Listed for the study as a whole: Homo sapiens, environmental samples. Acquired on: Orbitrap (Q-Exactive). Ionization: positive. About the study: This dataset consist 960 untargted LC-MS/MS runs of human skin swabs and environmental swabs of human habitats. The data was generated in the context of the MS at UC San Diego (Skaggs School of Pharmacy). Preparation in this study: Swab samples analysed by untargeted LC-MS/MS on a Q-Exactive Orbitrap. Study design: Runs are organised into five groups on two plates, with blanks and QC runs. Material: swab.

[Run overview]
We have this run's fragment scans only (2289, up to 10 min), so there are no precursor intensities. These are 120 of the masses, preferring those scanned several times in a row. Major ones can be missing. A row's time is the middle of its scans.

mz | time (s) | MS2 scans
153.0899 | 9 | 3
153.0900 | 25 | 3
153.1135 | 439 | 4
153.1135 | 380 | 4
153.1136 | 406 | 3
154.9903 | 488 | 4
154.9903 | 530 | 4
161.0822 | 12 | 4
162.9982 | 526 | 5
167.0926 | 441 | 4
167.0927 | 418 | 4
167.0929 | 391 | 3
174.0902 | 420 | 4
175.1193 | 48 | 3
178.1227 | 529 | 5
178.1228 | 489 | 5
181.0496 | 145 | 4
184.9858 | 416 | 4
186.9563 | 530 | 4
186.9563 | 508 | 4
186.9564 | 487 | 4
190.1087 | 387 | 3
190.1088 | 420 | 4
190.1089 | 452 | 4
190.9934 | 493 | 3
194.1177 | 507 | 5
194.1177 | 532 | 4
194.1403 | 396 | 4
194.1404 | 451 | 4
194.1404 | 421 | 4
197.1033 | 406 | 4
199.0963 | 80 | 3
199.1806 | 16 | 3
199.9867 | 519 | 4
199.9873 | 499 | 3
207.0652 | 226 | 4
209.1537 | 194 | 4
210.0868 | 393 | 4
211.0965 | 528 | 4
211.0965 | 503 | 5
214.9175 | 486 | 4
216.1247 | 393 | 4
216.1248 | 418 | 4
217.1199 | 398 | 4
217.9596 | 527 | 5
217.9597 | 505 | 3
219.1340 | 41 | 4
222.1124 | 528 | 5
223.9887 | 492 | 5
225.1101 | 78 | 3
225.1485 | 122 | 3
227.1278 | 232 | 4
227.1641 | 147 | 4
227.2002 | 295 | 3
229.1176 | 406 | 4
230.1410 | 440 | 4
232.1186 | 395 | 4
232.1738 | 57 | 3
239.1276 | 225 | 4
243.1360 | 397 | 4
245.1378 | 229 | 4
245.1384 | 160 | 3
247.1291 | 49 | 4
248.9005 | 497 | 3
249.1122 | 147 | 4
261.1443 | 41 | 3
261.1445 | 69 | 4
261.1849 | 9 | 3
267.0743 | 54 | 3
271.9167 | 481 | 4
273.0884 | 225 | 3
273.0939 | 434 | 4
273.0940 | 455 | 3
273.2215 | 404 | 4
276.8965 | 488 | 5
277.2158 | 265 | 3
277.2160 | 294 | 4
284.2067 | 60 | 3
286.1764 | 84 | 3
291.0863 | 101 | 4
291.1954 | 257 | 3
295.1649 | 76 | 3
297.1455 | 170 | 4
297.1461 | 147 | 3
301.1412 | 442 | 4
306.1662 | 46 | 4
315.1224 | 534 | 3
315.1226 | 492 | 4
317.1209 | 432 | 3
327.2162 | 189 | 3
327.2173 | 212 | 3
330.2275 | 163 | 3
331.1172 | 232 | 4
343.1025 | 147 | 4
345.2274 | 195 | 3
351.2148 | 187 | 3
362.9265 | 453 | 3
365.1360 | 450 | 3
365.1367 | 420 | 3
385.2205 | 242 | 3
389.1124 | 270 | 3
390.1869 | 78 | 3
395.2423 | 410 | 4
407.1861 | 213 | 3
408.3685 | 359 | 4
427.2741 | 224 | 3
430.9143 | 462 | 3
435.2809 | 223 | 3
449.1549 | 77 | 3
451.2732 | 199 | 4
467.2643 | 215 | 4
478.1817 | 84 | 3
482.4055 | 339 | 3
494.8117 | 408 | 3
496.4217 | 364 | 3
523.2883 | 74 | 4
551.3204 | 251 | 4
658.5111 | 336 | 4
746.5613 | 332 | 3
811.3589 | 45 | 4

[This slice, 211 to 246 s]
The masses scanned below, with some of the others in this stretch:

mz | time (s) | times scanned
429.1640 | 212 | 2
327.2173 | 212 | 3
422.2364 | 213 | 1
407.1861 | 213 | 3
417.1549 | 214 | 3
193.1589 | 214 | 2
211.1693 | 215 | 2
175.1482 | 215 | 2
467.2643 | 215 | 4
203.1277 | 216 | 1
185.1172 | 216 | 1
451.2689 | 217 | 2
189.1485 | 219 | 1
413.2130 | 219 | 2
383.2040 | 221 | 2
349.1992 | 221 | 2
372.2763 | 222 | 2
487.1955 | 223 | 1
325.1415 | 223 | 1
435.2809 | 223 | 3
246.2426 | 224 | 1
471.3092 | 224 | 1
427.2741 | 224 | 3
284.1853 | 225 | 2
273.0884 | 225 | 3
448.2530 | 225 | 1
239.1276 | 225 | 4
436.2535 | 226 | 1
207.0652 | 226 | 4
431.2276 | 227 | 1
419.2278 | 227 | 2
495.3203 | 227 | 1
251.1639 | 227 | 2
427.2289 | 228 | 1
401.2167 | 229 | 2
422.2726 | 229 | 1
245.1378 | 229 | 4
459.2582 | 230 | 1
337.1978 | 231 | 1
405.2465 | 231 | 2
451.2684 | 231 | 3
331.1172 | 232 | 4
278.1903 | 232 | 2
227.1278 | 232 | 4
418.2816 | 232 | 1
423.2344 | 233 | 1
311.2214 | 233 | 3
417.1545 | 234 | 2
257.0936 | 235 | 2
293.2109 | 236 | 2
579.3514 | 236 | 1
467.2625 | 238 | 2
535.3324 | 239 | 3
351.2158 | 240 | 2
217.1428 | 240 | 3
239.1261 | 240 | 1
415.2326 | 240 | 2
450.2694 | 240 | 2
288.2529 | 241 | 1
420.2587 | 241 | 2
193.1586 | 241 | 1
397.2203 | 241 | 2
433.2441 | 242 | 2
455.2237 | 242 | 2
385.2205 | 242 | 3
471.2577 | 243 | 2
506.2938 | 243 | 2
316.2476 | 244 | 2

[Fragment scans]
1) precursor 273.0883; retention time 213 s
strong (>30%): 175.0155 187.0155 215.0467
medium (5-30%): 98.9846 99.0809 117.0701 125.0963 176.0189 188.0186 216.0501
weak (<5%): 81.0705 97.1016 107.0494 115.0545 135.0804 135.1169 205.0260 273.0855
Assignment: Tentative composition C12H18O5P+. Estimated probability 0.78.
Peak assignments:
  215.0467 C9H12O4P+ (C3H6O lost)
  205.0260 C7H10O5P+ (C5H8 lost)
  187.0155 C7H8O4P+ (C5H10O lost)
  175.0155 C6H8O4P+ (C6H10O lost)
  125.0963 C8H13O+ (C4H5O4P lost)
  117.0701 C9H9+ (C3H9O5P lost)
  115.0545 C9H7+
  99.0809 C6H11O+ (C6H7O4P lost)
  98.9846 H4O4P+ (C12H14O lost)
  97.1016 C7H13+ (C5H5O5P lost)

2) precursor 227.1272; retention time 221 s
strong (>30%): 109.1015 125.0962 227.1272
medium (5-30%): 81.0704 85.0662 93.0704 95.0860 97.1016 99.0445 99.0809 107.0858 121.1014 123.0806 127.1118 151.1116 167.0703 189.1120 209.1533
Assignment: C12H19O4+; most likely C12H18O4 as [M+H]+. No structure assigned. Estimated probability 0.76.
Peak assignments:
  227.1272 precursor
  189.1120 C9H17O4+ (C3H2 lost)
  167.0703 C9H11O3+ (C3H8O lost)
  151.1116 C10H15O+ (C2H4O3 lost)
  127.1118 C8H15O+ (C4H4O3 lost)
  125.0962 C8H13O+ (C4H6O3 lost)
  123.0806 C8H11O+ (C4H8O3 lost)
  121.1014 C9H13+ (C3H6O4 lost)
  109.1015 C8H13+ (C4H6O4 lost)
  107.0858 C8H11+ (C4H8O4 lost)
  99.0809 C6H11O+ (C6H8O3 lost)
  99.0445 C5H7O2+ (C7H12O2 lost)
  97.1016 C7H13+ (C5H6O4 lost)
  95.0860 C7H11+ (C5H8O4 lost)
  93.0704 C7H9+ (C5H10O4 lost)
  81.0704 C6H9+ (C6H10O4 lost)

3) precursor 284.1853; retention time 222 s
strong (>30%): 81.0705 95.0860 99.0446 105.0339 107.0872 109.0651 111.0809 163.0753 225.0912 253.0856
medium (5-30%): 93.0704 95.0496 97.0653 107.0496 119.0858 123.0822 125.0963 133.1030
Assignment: C15H26NO4+; most likely C15H22O4 as [M+NH4]+. No structure assigned.

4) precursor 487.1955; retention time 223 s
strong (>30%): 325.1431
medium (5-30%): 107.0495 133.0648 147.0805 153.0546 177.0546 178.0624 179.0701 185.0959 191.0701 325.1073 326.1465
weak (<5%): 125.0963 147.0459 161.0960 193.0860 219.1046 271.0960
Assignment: Tentative composition C26H31O9+. A better scan would help confirm this. Estimated probability 0.73.
Peak assignments:
  325.1431 C20H21O4+ (C6H10O5 lost)
  325.1073 C19H17O5+ (C7H14O4 lost)
  271.0960 C16H15O4+
  193.0860 C11H13O3+
  191.0701 C11H11O3+
  185.0959 C13H13O+
  179.0701 C10H11O3+
  178.0624 C10H10O3+•
  177.0546 C10H9O3+
  153.0546 C8H9O3+
  147.0805 C10H11O+
  133.0648 C9H9O+
  125.0963 C8H13O+
  107.0495 C7H7O+

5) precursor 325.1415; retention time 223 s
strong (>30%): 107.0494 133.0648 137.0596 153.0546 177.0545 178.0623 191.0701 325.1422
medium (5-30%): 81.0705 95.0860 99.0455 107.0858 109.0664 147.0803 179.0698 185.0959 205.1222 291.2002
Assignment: Tentative composition C20H21O4+. A better scan would help confirm this. Estimated probability 0.70.
Peak assignments:
  325.1422 precursor
  205.1222 C13H17O2+ (C7H4O2 lost)
  191.0701 C11H11O3+ (C9H10O lost)
  185.0959 C13H13O+ (C7H8O3 lost)
  179.0698 C10H11O3+ (C10H10O lost)
  178.0623 C10H10O3+•
  177.0545 C10H9O3+ (C10H12O lost)
  153.0546 C8H9O3+ (C12H12O lost)
  147.0803 C10H11O+ (C10H10O3 lost)
  137.0596 C8H9O2+ (C12H12O2 lost)
  133.0648 C9H9O+ (C11H12O3 lost)
  107.0858 C8H11+
  107.0494 C7H7O+
  95.0860 C7H11+
  81.0705 C6H9+

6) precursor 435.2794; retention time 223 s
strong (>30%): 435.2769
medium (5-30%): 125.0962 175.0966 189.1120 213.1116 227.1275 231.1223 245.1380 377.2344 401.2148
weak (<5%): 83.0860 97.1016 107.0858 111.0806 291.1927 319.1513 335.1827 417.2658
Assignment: By mass alone: 125.0962 C8H13O+, 111.0806 C7H11O+, 107.0858 C8H11+, 97.1016 C7H13+, 83.0860 C6H11+. Tentative formulas, best first: C19H39N4O7+ 0.10. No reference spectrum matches.

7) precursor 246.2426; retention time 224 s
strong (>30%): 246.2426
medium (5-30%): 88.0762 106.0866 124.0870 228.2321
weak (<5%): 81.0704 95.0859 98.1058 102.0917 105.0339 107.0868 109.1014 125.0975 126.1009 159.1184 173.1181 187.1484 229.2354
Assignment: The ion is C14H32NO2+. Estimated probability 0.97.
Peak assignments:
  246.2426 precursor
  228.2321 C14H30NO+ (H2O lost)
  109.1014 C8H13+
  95.0859 C7H11+
  81.0704 C6H9+

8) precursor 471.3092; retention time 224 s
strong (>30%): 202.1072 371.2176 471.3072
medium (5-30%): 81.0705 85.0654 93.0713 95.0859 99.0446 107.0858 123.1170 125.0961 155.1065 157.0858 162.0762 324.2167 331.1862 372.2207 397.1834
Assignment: Tentative composition C24H43N2O7+. A better scan would help confirm this. Estimated probability 0.64.
Peak assignments:
  471.3072 precursor
  371.2176 C18H31N2O6+ (C6H12O lost)
  331.1862 C15H27N2O6+ (C9H16O lost)
  324.2167 C18H30NO4+ (C6H13NO3 lost)
  202.1072 C9H16NO4+
  162.0762 C6H12NO4+
  157.0858 C8H13O3+
  155.1065 C9H15O2+
  125.0961 C8H13O+
  123.1170 C9H15+
  107.0858 C8H11+
  99.0446 C5H7O2+
  95.0859 C7H11+
  85.0654 C5H9O+
  81.0705 C6H9+

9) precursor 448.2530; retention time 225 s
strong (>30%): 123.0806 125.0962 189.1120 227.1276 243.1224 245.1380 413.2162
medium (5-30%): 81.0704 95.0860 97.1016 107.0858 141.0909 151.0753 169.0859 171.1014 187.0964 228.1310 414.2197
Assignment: Tentative composition C21H38NO9+.
Peak assignments:
  413.2162 C21H33O8+ (H2O + NH3 lost)
  245.1380 C12H21O5+
  243.1224 C12H19O5+
  227.1276 C12H19O4+
  189.1120 C9H17O4+
  187.0964 C9H15O4+
  171.1014 C9H15O3+
  169.0859 C9H13O3+
  151.0753 C9H11O2+
  141.0909 C8H13O2+
  125.0962 C8H13O+
  123.0806 C8H11O+
  107.0858 C8H11+
  97.1016 C7H13+
  95.0860 C7H11+
  81.0704 C6H9+

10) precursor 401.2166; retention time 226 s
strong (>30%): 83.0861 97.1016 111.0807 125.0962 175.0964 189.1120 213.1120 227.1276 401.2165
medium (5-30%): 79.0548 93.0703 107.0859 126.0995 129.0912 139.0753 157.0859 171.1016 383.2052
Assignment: Tentative composition C20H33O8+. Estimated probability 0.70.
Peak assignments:
  401.2165 precursor
  383.2052 C20H31O7+ (H2O lost)
  227.1276 C12H19O4+ (C8H14O4 lost)
  213.1120 C11H17O4+ (C9H16O4 lost)
  189.1120 C9H17O4+
  175.0964 C8H15O4+
  171.1016 C9H15O3+
  157.0859 C8H13O3+
  139.0753 C8H11O2+
  129.0912 C7H13O2+
  125.0962 C8H13O+
  111.0807 C7H11O+
  107.0859 C8H11+
  97.1016 C7H13+
  93.0703 C7H9+
  83.0861 C6H11+
  79.0548 C6H7+

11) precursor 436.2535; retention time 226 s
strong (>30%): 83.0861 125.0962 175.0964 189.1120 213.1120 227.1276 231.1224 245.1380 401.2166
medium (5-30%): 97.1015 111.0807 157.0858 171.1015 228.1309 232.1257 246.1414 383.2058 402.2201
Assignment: Tentative composition C20H38NO9+.
Peak assignments:
  401.2166 C20H33O8+ (H2O + NH3 lost)
  383.2058 C20H31O7+ (2 H2O + NH3 lost)
  245.1380 C12H21O5+ (C8H17NO4 lost)
  231.1224 C11H19O5+
  227.1276 C12H19O4+
  213.1120 C11H17O4+
  189.1120 C9H17O4+
  175.0964 C8H15O4+
  171.1015 C9H15O3+
  157.0858 C8H13O3+
  125.0962 C8H13O+
  111.0807 C7H11O+
  97.1015 C7H13+
  83.0861 C6H11+

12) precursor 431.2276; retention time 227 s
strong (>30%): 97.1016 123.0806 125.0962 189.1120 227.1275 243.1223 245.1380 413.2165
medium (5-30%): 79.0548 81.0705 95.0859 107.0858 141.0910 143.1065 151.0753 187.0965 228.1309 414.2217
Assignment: Tentative composition C21H35O9+.
Peak assignments:
  413.2165 C21H33O8+ (H2O lost)
  245.1380 C12H21O5+ (C9H14O4 lost)
  243.1223 C12H19O5+ (C9H16O4 lost)
  227.1275 C12H19O4+
  189.1120 C9H17O4+
  187.0965 C9H15O4+
  151.0753 C9H11O2+
  143.1065 C8H15O2+
  141.0910 C8H13O2+
  125.0962 C8H13O+
  123.0806 C8H11O+
  107.0858 C8H11+
  97.1016 C7H13+
  95.0859 C7H11+
  81.0705 C6H9+
  79.0548 C6H7+

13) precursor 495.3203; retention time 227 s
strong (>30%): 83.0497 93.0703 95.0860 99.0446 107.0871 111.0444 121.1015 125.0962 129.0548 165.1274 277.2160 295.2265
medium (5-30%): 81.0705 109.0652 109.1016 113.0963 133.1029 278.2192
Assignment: By mass alone: 129.0548 C6H9O3+, 125.0962 C8H13O+, 121.1015 C9H13+, 113.0963 C7H13O+, 111.0444 C6H7O2+, 109.1016 C8H13+, 109.0652 C7H9O+, 99.0446 C5H7O2+, 95.0860 C7H11+, 93.0703 C7H9+, 83.0497 C5H7O+, 81.0705 C6H9+. Formula: undetermined. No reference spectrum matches.

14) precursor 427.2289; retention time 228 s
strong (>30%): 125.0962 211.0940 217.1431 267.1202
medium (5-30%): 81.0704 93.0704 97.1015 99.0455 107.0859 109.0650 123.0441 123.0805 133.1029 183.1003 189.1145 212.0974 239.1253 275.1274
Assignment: By mass alone: 125.0962 C8H13O+, 123.0805 C8H11O+, 123.0441 C7H7O2+, 109.0650 C7H9O+, 107.0859 C8H11+, 97.1015 C7H13+, 93.0704 C7H9+, 81.0704 C6H9+. Formula: undetermined. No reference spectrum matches.

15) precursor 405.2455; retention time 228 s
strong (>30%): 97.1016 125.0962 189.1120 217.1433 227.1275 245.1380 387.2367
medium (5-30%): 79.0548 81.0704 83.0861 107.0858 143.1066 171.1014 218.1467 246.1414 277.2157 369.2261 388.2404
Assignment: Tentative composition C20H37O8+.
Peak assignments:
  387.2367 C20H35O7+ (H2O lost)
  369.2261 C20H33O6+ (2 H2O lost)
  277.2157 C18H29O2+
  245.1380 C12H21O5+ (C8H16O3 lost)
  227.1275 C12H19O4+ (C8H18O4 lost)
  217.1433 C11H21O4+ (C9H16O4 lost)
  189.1120 C9H17O4+
  171.1014 C9H15O3+
  143.1066 C8H15O2+
  125.0962 C8H13O+
  107.0858 C8H11+
  97.1016 C7H13+
  83.0861 C6H11+
  81.0704 C6H9+
  79.0548 C6H7+

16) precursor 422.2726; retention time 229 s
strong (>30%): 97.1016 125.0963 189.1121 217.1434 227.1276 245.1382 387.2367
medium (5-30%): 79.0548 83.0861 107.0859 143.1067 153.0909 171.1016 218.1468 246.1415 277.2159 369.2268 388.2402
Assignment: Tentative composition C20H40NO8+.
Peak assignments:
  387.2367 C20H35O7+ (H2O + NH3 lost)
  369.2268 C20H33O6+ (2 H2O + NH3 lost)
  277.2159 C18H29O2+
  245.1382 C12H21O5+ (C8H19NO3 lost)
  227.1276 C12H19O4+
  217.1434 C11H21O4+
  189.1121 C9H17O4+
  171.1016 C9H15O3+
  153.0909 C9H13O2+
  143.1067 C8H15O2+
  125.0963 C8H13O+
  107.0859 C8H11+
  97.1016 C7H13+
  83.0861 C6H11+
  79.0548 C6H7+

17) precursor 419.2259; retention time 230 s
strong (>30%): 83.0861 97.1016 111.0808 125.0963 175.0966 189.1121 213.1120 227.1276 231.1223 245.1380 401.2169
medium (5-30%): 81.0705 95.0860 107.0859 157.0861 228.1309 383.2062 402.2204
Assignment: Neutral losses: H2O to 401.2169, 2 H2O to 383.2062. By mass alone: 157.0861 C8H13O3+, 125.0963 C8H13O+, 111.0808 C7H11O+, 107.0859 C8H11+, 97.1016 C7H13+, 95.0860 C7H11+, 83.0861 C6H11+, 81.0705 C6H9+. Formula: undetermined. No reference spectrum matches.

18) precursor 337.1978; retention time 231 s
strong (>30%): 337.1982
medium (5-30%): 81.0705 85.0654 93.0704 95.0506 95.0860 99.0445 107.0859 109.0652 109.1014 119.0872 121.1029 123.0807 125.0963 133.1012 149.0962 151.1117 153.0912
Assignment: Tentative composition C17H30NaO5+. This ion alone may not settle the call. Estimated probability 0.81.
Peak assignments:
  337.1982 precursor
  153.0912 C9H13O2+ (C8H17NaO3 lost)
  151.1117 C10H15O+ (C7H15NaO4 lost)
  149.0962 C10H13O+
  133.1012 C10H13+
  125.0963 C8H13O+
  123.0807 C8H11O+
  109.1014 C8H13+
  109.0652 C7H9O+
  107.0859 C8H11+
  99.0445 C5H7O2+
  95.0860 C7H11+
  93.0704 C7H9+
  85.0654 C5H9O+
  81.0705 C6H9+

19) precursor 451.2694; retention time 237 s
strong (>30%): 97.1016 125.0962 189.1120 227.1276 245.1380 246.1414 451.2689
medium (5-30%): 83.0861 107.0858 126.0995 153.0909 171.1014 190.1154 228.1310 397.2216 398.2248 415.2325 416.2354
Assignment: Tentative composition C25H39O7+. A better scan would help confirm this. Estimated probability 0.64.
Peak assignments:
  451.2689 precursor
  397.2216 C21H33O7+ (C4H6 lost)
  245.1380 C12H21O5+
  227.1276 C12H19O4+
  189.1120 C9H17O4+
  171.1014 C9H15O3+
  153.0909 C9H13O2+
  125.0962 C8H13O+
  107.0858 C8H11+
  97.1016 C7H13+
  83.0861 C6H11+

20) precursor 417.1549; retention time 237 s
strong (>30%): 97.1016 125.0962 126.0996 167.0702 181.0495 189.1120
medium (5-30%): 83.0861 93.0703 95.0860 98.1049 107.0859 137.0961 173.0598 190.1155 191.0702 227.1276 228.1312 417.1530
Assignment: C22H25O8+; most likely C22H24O8 as [M+H]+. No structure assigned. Estimated probability 0.72.
Peak assignments:
  417.1530 precursor
  227.1276 C12H19O4+ (C10H6O4 lost)
  191.0702 C11H11O3+
  189.1120 C9H17O4+
  181.0495 C9H9O4+
  173.0598 C11H9O2+
  167.0702 C9H11O3+
  137.0961 C9H13O+
  125.0962 C8H13O+
  107.0859 C8H11+
  97.1016 C7H13+
  95.0860 C7H11+
  93.0703 C7H9+
  83.0861 C6H11+

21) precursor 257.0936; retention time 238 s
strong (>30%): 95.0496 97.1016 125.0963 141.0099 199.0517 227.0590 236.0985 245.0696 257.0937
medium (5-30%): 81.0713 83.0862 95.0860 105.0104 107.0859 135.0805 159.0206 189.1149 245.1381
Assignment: By mass alone: 125.0963 C8H13O+, 107.0859 C8H11+, 97.1016 C7H13+, 95.0860 C7H11+, 95.0496 C6H7O+, 83.0862 C6H11+. Formula: undetermined. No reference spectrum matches.

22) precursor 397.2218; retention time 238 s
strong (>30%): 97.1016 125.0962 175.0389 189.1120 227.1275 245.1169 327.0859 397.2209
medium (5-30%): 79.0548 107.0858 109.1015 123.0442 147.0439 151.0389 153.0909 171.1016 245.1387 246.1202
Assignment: Tentative composition C21H33O7+. This ion alone may not settle the call. Estimated probability 0.77.
Peak assignments:
  397.2209 precursor
  245.1387 C12H21O5+ (C9H12O2 lost)
  227.1275 C12H19O4+ (C9H14O3 lost)
  189.1120 C9H17O4+
  175.0389 C10H7O3+
  171.1016 C9H15O3+
  153.0909 C9H13O2+
  151.0389 C8H7O3+
  147.0439 C9H7O2+
  125.0962 C8H13O+
  123.0442 C7H7O2+
  109.1015 C8H13+
  107.0858 C8H11+
  97.1016 C7H13+
  79.0548 C6H7+

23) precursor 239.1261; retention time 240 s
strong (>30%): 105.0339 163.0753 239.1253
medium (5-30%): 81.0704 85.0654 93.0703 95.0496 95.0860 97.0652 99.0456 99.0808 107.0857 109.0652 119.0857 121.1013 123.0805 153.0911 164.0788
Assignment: C11H20NaO4+; most likely C11H20O4 as [M+Na]+. No structure assigned. This ion alone may not settle the call. Estimated probability 0.91.
Peak assignments:
  239.1253 precursor
  153.0911 C9H13O2+
  123.0805 C8H11O+
  121.1013 C9H13+
  119.0857 C9H11+
  109.0652 C7H9O+
  107.0857 C8H11+
  105.0339 C7H5O+
  99.0808 C6H11O+ (C5H9NaO3 lost)
  97.0652 C6H9O+ (C5H11NaO3 lost)
  95.0860 C7H11+ (C4H9NaO4 lost)
  95.0496 C6H7O+
  93.0703 C7H9+
  85.0654 C5H9O+ (C6H11NaO3 lost)
  81.0704 C6H9+ (C5H11NaO4 lost)

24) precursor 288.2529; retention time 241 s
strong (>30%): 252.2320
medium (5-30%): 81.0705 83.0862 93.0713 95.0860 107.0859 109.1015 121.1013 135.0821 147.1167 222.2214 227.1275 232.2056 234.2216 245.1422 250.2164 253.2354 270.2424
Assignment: C16H34NO3+; most likely C16H33NO3 as [M+H]+. No structure assigned. Estimated probability 0.90.
Peak assignments:
  270.2424 C16H32NO2+ (H2O lost)
  252.2320 C16H30NO+ (2 H2O lost)
  234.2216 C16H28N+ (3 H2O lost)
  222.2214 C15H28N+
  147.1167 C11H15+
  121.1013 C9H13+
  109.1015 C8H13+
  107.0859 C8H11+
  95.0860 C7H11+
  83.0862 C6H11+
  81.0705 C6H9+

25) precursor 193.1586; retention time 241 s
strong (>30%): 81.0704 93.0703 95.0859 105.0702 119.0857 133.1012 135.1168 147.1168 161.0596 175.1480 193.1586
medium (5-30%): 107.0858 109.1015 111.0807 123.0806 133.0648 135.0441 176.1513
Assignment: C13H21O+; most likely C13H20O as [M+H]+. No structure assigned. Estimated probability 1.00.
Possible structures for C13H20O [M+H]+ (probability):
  Ionone, CC(=O)C=CC1C(C)=CCCC1(C)C 0.39
  6-cyclohexylhepta-3,5-dien-2-one, CC(=O)C=CC=C(C)C1CCCCC1 0.05
  5-methyl-9-methylideneundeca-5,10-dien-2-one, C=CC(=C)CCC=C(C)CCC(C)=O 0.04
  none of these 0.52
Peak assignments:
  193.1586 precursor
  175.1480 C13H19+ (H2O lost)
  147.1168 C11H15+ (C2H6O lost)
  135.1168 C10H15+ (C3H6O lost)
  133.1012 C10H13+ (C3H8O lost)
  123.0806 C8H11O+ (C5H10 lost)
  119.0857 C9H11+ (C4H10O lost)
  111.0807 C7H11O+ (C6H10 lost)
  109.1015 C8H13+ (C5H8O lost)
  107.0858 C8H11+ (C5H10O lost)
  105.0702 C8H9+ (C5H12O lost)
  95.0859 C7H11+ (C6H10O lost)
  93.0703 C7H9+ (C6H12O lost)
  81.0704 C6H9+ (C7H12O lost)

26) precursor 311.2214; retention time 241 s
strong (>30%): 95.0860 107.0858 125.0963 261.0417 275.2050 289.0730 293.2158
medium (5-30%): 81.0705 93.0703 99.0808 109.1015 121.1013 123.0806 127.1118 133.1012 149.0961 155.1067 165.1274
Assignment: The ion is C18H31O4+. Estimated probability 0.97.
Peak assignments:
  165.1274 C11H17O+ (C7H14O3 lost)
  155.1067 C9H15O2+ (C9H16O2 lost)
  149.0961 C10H13O+ (C8H18O3 lost)
  133.1012 C10H13+ (C8H18O4 lost)
  127.1118 C8H15O+ (C10H16O3 lost)
  125.0963 C8H13O+ (C10H18O3 lost)
  123.0806 C8H11O+ (C10H20O3 lost)
  121.1013 C9H13+ (C9H18O4 lost)
  109.1015 C8H13+
  107.0858 C8H11+
  99.0808 C6H11O+
  95.0860 C7H11+
  93.0703 C7H9+
  81.0705 C6H9+

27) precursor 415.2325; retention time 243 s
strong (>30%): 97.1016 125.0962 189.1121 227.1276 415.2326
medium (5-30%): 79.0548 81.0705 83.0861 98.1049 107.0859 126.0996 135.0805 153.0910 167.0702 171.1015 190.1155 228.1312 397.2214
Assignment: The ion is C21H35O8+. Estimated probability 0.94.
Peak assignments:
  415.2326 precursor
  397.2214 C21H33O7+ (H2O lost)
  227.1276 C12H19O4+ (C9H16O4 lost)
  189.1121 C9H17O4+
  171.1015 C9H15O3+
  167.0702 C9H11O3+
  153.0910 C9H13O2+
  135.0805 C9H11O+
  125.0962 C8H13O+
  107.0859 C8H11+
  97.1016 C7H13+
  83.0861 C6H11+
  81.0705 C6H9+
  79.0548 C6H7+

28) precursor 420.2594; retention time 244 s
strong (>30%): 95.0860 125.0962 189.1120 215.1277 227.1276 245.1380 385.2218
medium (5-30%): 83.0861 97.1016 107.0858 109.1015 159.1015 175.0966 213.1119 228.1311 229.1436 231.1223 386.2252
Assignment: Tentative composition C20H38NO8+.
Peak assignments:
  385.2218 C20H33O7+ (H2O + NH3 lost)
  245.1380 C12H21O5+ (C8H17NO3 lost)
  231.1223 C11H19O5+ (C9H19NO3 lost)
  229.1436 C12H21O4+ (C8H17NO4 lost)
  227.1276 C12H19O4+ (C8H19NO4 lost)
  215.1277 C11H19O4+
  213.1119 C11H17O4+
  189.1120 C9H17O4+
  175.0966 C8H15O4+
  159.1015 C8H15O3+
  125.0962 C8H13O+
  109.1015 C8H13+
  107.0858 C8H11+
  97.1016 C7H13+
  95.0860 C7H11+
  83.0861 C6H11+

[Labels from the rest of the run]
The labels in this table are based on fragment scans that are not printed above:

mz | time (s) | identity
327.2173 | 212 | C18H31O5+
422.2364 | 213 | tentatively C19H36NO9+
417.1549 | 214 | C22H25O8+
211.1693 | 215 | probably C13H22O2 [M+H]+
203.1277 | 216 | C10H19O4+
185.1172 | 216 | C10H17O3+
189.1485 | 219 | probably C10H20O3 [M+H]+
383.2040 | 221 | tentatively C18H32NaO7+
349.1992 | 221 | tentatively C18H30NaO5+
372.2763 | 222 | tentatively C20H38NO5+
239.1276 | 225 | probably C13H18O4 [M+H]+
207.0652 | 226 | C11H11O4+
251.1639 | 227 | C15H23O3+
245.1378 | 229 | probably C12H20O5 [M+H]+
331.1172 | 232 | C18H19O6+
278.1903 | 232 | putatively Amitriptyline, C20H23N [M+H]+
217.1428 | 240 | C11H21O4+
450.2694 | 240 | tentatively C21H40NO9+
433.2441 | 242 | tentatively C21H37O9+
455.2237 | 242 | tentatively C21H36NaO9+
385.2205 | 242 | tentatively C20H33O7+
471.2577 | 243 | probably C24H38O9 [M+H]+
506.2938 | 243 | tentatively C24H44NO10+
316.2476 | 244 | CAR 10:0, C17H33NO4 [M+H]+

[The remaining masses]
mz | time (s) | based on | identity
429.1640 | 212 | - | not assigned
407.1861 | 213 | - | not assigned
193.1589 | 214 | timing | probably [M+H-H2O]+ of the molecule that gives 211.1693 (C13H22O2)
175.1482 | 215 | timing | probably [M+H-2H2O]+ of the molecule that gives 211.1693 (C13H22O2)
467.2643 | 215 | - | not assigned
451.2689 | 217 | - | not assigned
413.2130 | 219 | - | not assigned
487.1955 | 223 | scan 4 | tentatively C26H31O9+
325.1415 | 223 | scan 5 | tentatively C20H21O4+
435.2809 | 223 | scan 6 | not assigned
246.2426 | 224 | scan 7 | C14H32NO2+
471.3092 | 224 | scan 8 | tentatively C24H43N2O7+
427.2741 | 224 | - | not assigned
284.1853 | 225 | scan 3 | probably C15H22O4 [M+NH4]+
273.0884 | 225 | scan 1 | tentatively C12H18O5P+
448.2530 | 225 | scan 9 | tentatively C21H38NO9+
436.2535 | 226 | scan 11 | tentatively C20H38NO9+
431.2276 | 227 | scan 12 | tentatively C21H35O9+
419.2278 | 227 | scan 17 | not assigned
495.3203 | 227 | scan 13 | not assigned
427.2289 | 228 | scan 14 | not assigned
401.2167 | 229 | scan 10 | tentatively C20H33O8+
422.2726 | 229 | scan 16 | tentatively C20H40NO8+
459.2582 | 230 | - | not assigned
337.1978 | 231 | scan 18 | tentatively C17H30NaO5+
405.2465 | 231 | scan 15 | tentatively C20H37O8+
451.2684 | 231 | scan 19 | tentatively C25H39O7+
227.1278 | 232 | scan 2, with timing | probably [M+H-H2O]+ of the molecule that gives 245.1378 (C12H20O5)
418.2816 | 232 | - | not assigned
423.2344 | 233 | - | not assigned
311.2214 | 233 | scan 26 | C18H31O4+
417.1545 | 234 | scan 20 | probably C22H24O8 [M+H]+
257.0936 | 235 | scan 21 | not assigned
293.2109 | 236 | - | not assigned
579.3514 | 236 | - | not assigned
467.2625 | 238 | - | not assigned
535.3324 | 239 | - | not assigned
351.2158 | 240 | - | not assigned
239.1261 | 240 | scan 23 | probably C11H20O4 [M+Na]+
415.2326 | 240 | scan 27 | C21H35O8+
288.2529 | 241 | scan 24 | probably C16H33NO3 [M+H]+
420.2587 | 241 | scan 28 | tentatively C20H38NO8+
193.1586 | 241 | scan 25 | probably C13H20O [M+H]+
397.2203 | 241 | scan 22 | tentatively C21H33O7+

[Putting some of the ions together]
- At 215 s, 3 masses probably come from one molecule, C13H22O2: 211.1693 [M+H]+, 193.1589 [M+H-H2O]+ and 175.1482 [M+H-2H2O]+.
- At 229 s, 2 masses probably come from one molecule, C12H20O5: 245.1378 [M+H]+ and 227.1278 [M+H-H2O]+.